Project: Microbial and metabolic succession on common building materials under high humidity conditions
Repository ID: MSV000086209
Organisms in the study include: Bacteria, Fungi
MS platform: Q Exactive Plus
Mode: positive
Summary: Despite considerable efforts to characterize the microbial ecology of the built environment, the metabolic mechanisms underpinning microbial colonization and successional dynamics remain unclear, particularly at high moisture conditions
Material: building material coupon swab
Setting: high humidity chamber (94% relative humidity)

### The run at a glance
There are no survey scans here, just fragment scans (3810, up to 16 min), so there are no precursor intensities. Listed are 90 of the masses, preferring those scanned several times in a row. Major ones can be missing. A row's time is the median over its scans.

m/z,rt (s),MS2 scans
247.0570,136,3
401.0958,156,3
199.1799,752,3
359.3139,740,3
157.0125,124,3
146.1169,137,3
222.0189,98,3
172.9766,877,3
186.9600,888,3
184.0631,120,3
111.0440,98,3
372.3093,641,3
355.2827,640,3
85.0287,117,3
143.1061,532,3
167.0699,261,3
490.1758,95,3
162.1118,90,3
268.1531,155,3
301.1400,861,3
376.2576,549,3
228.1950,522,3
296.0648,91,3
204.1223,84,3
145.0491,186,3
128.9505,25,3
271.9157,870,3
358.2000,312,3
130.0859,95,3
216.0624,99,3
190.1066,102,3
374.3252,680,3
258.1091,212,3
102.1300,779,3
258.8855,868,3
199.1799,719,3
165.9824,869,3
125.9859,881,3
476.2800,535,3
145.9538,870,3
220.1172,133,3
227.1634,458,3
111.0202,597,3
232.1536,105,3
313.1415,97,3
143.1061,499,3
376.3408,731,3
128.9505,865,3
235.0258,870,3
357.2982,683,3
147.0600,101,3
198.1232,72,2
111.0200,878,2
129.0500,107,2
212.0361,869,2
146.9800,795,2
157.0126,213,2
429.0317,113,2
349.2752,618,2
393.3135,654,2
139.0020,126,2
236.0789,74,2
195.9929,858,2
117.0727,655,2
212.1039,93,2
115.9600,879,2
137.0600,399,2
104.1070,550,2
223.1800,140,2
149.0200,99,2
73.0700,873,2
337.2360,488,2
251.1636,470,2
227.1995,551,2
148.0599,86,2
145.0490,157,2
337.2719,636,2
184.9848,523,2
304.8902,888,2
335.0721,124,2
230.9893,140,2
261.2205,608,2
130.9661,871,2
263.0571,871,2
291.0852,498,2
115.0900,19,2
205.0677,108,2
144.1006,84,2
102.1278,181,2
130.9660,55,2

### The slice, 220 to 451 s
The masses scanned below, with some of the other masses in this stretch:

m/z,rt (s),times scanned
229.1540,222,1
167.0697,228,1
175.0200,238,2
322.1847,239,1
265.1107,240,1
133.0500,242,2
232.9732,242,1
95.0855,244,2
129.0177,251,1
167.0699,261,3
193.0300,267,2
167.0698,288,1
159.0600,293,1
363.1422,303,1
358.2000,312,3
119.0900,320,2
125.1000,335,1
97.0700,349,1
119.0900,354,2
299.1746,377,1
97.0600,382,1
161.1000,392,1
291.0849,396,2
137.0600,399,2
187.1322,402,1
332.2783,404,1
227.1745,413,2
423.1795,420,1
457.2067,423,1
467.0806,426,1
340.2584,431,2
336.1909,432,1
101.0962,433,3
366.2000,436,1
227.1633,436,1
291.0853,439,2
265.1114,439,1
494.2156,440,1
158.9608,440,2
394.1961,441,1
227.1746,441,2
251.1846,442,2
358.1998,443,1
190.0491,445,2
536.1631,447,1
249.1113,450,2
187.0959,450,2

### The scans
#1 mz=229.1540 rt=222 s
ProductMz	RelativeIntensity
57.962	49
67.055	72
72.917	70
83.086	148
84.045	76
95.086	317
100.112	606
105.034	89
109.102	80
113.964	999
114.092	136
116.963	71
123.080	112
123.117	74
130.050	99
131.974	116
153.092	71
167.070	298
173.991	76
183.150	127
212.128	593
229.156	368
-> C11H21N2O3+; most likely C11H20N2O3 as [M+H]+. No structure assigned.
Structure candidates for C11H20N2O3 [M+H]+, most likely first: 2-amino-5-(cyclohexylamino)-5-oxopentanoic acid, NC(CCC(=O)NC1CCCCC1)C(=O)O (0.39); C=CCCCCNC(=O)CCC(N)C(=O)O (in silico) (0.04); something else (0.57)
Peak assignments: 229.156 = precursor; 212.128 = C11H18NO3+; 130.050 = C5H8NO3+; 123.117 = C9H15+; 123.080 = C8H11O+; 114.092 = C6H12NO+; 109.102 = C8H13+; 105.034 = C7H5O+; 100.112 = C6H14N+; 95.086 = C7H11+; 84.045 = C4H6NO+; 83.086 = C6H11+; 67.055 = C5H7+

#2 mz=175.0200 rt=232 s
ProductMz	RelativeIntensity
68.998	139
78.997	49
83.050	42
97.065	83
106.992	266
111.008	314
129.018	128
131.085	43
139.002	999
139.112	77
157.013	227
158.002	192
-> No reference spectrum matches. No formula scored well.

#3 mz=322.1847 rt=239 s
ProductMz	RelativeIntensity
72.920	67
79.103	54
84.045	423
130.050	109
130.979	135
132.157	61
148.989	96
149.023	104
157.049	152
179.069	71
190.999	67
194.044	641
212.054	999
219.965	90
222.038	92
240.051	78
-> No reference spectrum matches. No formula scored well. By mass alone: 130.050 C5H8NO3+, 84.045 C4H6NO+. Often a marker: 84.045 (glutamate or glutamine fragment); isomers are possible.

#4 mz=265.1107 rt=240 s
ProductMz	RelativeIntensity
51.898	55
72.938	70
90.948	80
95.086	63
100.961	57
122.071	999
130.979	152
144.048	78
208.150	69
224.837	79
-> Ion formula probably C12H17N4OS+.
Peak assignments: 144.048 = C6H10NOS+; 122.071 = C6H8N3+; 95.086 = C7H11+

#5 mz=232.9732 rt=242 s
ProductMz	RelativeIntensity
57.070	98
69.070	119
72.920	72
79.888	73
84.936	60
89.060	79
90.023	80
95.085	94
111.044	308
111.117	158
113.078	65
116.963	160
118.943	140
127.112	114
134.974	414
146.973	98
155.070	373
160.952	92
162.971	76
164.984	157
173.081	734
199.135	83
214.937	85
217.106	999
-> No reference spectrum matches. No formula scored well.

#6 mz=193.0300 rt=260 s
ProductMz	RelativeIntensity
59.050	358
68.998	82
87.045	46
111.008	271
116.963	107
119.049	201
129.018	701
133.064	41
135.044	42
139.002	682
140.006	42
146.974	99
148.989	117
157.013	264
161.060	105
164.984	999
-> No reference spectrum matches. No formula scored well. By mass alone: 59.050 C3H7O+.

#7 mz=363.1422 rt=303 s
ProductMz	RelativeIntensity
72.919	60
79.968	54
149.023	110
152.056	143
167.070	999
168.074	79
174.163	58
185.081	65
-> Ion formula C19H23O7+; adduct and structure open.
Peak assignments: 185.081 = C9H13O4+; 167.070 = C9H11O3+; 149.023 = C8H5O3+

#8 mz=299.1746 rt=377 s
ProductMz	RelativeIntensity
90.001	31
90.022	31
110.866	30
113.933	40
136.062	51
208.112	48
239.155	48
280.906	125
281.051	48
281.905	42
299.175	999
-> Ion formula probably C18H23N2O2+.

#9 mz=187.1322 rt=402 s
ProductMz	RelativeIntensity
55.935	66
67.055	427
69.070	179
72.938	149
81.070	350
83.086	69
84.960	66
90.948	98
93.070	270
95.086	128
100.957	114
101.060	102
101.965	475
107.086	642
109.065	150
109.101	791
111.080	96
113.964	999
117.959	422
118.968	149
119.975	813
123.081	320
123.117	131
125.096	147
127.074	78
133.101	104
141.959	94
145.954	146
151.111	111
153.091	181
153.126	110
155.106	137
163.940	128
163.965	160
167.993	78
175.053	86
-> C10H19O3+; most likely C10H18O3 as [M+H]+. No structure assigned.
Peak assignments: 155.106 = C9H15O2+; 153.091 = C9H13O2+; 151.111 = C10H15O+; 133.101 = C10H13+; 127.074 = C7H11O2+; 125.096 = C8H13O+; 123.117 = C9H15+; 123.081 = C8H11O+; 111.080 = C7H11O+; 109.101 = C8H13+; 109.065 = C7H9O+; 107.086 = C8H11+; 101.060 = C5H9O2+; 95.086 = C7H11+; 93.070 = C7H9+; 83.086 = C6H11+; 81.070 = C6H9+; 69.070 = C5H9+; 67.055 = C5H7+

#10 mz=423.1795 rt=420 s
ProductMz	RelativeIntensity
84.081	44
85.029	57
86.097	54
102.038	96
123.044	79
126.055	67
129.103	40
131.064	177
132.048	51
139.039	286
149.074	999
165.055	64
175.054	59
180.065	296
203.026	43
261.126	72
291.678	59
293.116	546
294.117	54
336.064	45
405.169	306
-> C17H31N2O8S+; most likely C17H30N2O8S as [M+H]+. No structure assigned.
Structure candidates for C17H30N2O8S [M+H]+, most likely first: CC(C)(CO)C(O)C(=O)NCCC(=O)NCCSC(=O)CC(O)CCC(=O)O (0.11); CC(O)(CC(=O)O)CC(=O)SCCNC(=O)CCNC(=O)C(O)C(C)(C)CO (in silico) (0.05); something else (0.84)
Peak assignments: 405.169 = C17H29N2O7S+; 293.116 = C11H21N2O5S+; 261.126 = C11H21N2O3S+; 203.026 = C10H7N2OS+; 180.065 = C9H10NO3+; 165.055 = C9H9O3+; 149.074 = C5H13N2OS+; 139.039 = C7H7O3+; 132.048 = C5H10NOS+; 131.064 = C5H11N2S+; 129.103 = C6H13N2O+; 126.055 = C6H8NO2+; 123.044 = C7H7O2+; 102.038 = C4H8NS+; 86.097 = C5H12N+; 85.029 = C4H5O2+; 84.081 = C5H10N+

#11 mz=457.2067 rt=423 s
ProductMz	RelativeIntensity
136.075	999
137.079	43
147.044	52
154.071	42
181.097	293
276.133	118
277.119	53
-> [M+H]+ of C23H28N4O6; a weak lead is Tyr-Gln-Phe, NC(=O)CCC(NC(=O)C(N)Cc1ccc(O)cc1)C(=O)NC(Cc1ccccc1)C(=O)O or something close to it.
Structure candidates for C23H28N4O6 [M+H]+, most likely first: Tyr-Gln-Phe, NC(=O)CCC(NC(=O)C(N)Cc1ccc(O)cc1)C(=O)NC(Cc1ccccc1)C(=O)O (0.38); something else (0.62)
Peak assignments: 277.119 = C14H17N2O4+; 181.097 = C9H13N2O2+; 154.071 = C4H12NO5+; 147.044 = C9H7O2+; 136.075 = C8H10NO+

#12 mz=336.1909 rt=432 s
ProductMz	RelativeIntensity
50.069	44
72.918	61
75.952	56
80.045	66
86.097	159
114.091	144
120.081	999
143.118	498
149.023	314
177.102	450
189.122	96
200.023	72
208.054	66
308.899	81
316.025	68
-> C17H26N3O4+; most likely C17H25N3O4 as [M+H]+. No structure assigned.
Structure candidates for C17H25N3O4 [M+H]+, most likely first: Gly-Leu-Phe, CC(C)CC(NC(=O)CN)C(=O)NC(Cc1ccccc1)C(=O)O (0.19); Leu-Gly-Phe, CC(C)CC(N)C(=O)NCC(=O)NC(Cc1ccccc1)C(=O)O (0.17); Gly-Phe-Leu, CC(C)CC(NC(=O)C(Cc1ccccc1)NC(=O)CN)C(=O)O (0.05); Phe-Gly-Leu, CC(C)CC(NC(=O)CNC(=O)C(N)Cc1ccccc1)C(=O)O (0.04); Ile-Gly-Phe, CCC(C)C(N)C(=O)NCC(=O)NC(Cc1ccccc1)C(=O)O (0.03); something else (0.52)
Peak assignments: 189.122 = C8H17N2O3+; 177.102 = C10H13N2O+; 149.023 = C8H5O3+; 143.118 = C7H15N2O+; 120.081 = C8H10N+; 114.091 = C6H12NO+; 86.097 = C5H12N+

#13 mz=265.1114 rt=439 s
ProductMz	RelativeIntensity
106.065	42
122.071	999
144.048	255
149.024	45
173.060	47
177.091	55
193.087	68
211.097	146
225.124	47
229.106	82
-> Ion formula C12H17N4OS+; adduct and structure open. Likely class: Diazines.
Peak assignments: 144.048 = C6H10NOS+; 122.071 = C6H8N3+; 106.065 = C7H8N+

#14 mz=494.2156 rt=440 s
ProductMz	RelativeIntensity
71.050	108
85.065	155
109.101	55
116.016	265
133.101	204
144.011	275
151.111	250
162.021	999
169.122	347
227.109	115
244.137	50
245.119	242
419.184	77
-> C20H36N3O9S+; most likely C20H35N3O9S as [M+H]+. No structure assigned.
Structure candidates for C20H35N3O9S [M+H]+, most likely first: NC(CCC(=O)NC(CSC(CCCCCCCO)CC(=O)O)C(=O)NCC(=O)O)C(=O)O (in silico) (0.18); something else (0.82)
Peak assignments: 419.184 = C18H31N2O7S+; 244.137 = C12H22NO2S+; 227.109 = C12H19O2S+; 169.122 = C10H17O2+; 162.021 = C5H8NO3S+; 151.111 = C10H15O+; 144.011 = C5H6NO2S+; 133.101 = C10H13+; 116.016 = C4H6NOS+; 109.101 = C8H13+; 85.065 = C5H9O+; 71.050 = C4H7O+

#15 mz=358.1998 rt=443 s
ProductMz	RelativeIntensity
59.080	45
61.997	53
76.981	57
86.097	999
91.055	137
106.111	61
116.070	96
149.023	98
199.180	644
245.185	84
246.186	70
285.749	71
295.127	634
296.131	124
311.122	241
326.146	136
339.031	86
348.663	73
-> Ion formula probably C21H28NO4+. Much of the strong signal is not assigned to this ion.

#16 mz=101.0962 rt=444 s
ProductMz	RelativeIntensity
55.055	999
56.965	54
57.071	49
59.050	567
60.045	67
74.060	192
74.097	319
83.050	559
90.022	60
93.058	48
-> C6H13O+; most likely C6H12O as [M+H]+. No structure assigned.
Structure candidates for C6H12O [M+H]+, most likely first: Methyl isobutyl ketone, CC(=O)CC(C)C (0.46); something else (0.54)
Peak assignments: 59.050 = C3H7O+; 57.071 = C4H9+; 55.055 = C4H7+

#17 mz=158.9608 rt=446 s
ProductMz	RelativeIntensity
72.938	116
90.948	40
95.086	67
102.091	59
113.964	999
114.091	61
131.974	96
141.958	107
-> Likely inorganic or metal-containing ion.

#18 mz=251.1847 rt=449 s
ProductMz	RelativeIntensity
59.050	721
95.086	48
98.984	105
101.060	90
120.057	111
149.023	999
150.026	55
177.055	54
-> Ion formula probably C12H27O5+. A better scan would help confirm this. Much of the strong signal is not assigned to this ion.

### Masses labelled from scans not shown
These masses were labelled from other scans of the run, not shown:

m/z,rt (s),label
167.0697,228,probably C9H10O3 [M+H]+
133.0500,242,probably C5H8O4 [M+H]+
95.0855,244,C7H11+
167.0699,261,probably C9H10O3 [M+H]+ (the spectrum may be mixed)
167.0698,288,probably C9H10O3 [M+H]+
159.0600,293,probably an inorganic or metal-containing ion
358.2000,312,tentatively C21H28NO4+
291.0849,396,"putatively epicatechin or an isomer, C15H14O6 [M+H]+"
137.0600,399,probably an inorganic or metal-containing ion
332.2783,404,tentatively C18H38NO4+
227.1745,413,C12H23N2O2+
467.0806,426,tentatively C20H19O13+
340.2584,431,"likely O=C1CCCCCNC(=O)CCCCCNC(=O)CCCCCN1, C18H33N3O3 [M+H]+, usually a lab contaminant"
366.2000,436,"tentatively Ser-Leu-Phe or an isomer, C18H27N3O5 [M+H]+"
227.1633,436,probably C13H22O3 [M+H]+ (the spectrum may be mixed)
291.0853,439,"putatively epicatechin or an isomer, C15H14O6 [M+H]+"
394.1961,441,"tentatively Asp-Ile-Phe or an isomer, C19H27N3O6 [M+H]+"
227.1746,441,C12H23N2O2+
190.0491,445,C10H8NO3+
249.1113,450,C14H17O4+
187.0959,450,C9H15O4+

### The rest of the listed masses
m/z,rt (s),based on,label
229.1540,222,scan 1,probably C11H20N2O3 [M+H]+
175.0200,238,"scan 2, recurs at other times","no label (perhaps background, or a peak's tail)"
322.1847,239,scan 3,no label
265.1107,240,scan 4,tentatively C12H17N4OS+
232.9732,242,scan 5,no label
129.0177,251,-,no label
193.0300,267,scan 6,no label
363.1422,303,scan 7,C19H23O7+
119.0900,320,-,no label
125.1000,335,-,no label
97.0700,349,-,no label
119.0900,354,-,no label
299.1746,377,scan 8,tentatively C18H23N2O2+
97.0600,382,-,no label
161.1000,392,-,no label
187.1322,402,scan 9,probably C10H18O3 [M+H]+
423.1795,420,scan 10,probably C17H30N2O8S [M+H]+
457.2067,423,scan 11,"tentatively Tyr-Gln-Phe or an isomer, C23H28N4O6 [M+H]+"
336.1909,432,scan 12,probably C17H25N3O4 [M+H]+
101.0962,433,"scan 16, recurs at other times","probably C6H12O [M+H]+ (perhaps background, or a peak's tail)"
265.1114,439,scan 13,C12H17N4OS+
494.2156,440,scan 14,probably C20H35N3O9S [M+H]+
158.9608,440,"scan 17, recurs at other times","probably an inorganic or metal-containing ion (perhaps background, or a peak's tail)"
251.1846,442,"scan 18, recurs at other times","tentatively C12H27O5+ (the spectrum may be mixed) (perhaps background, or a peak's tail)"
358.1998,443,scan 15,tentatively C21H28NO4+ (the spectrum may be mixed)
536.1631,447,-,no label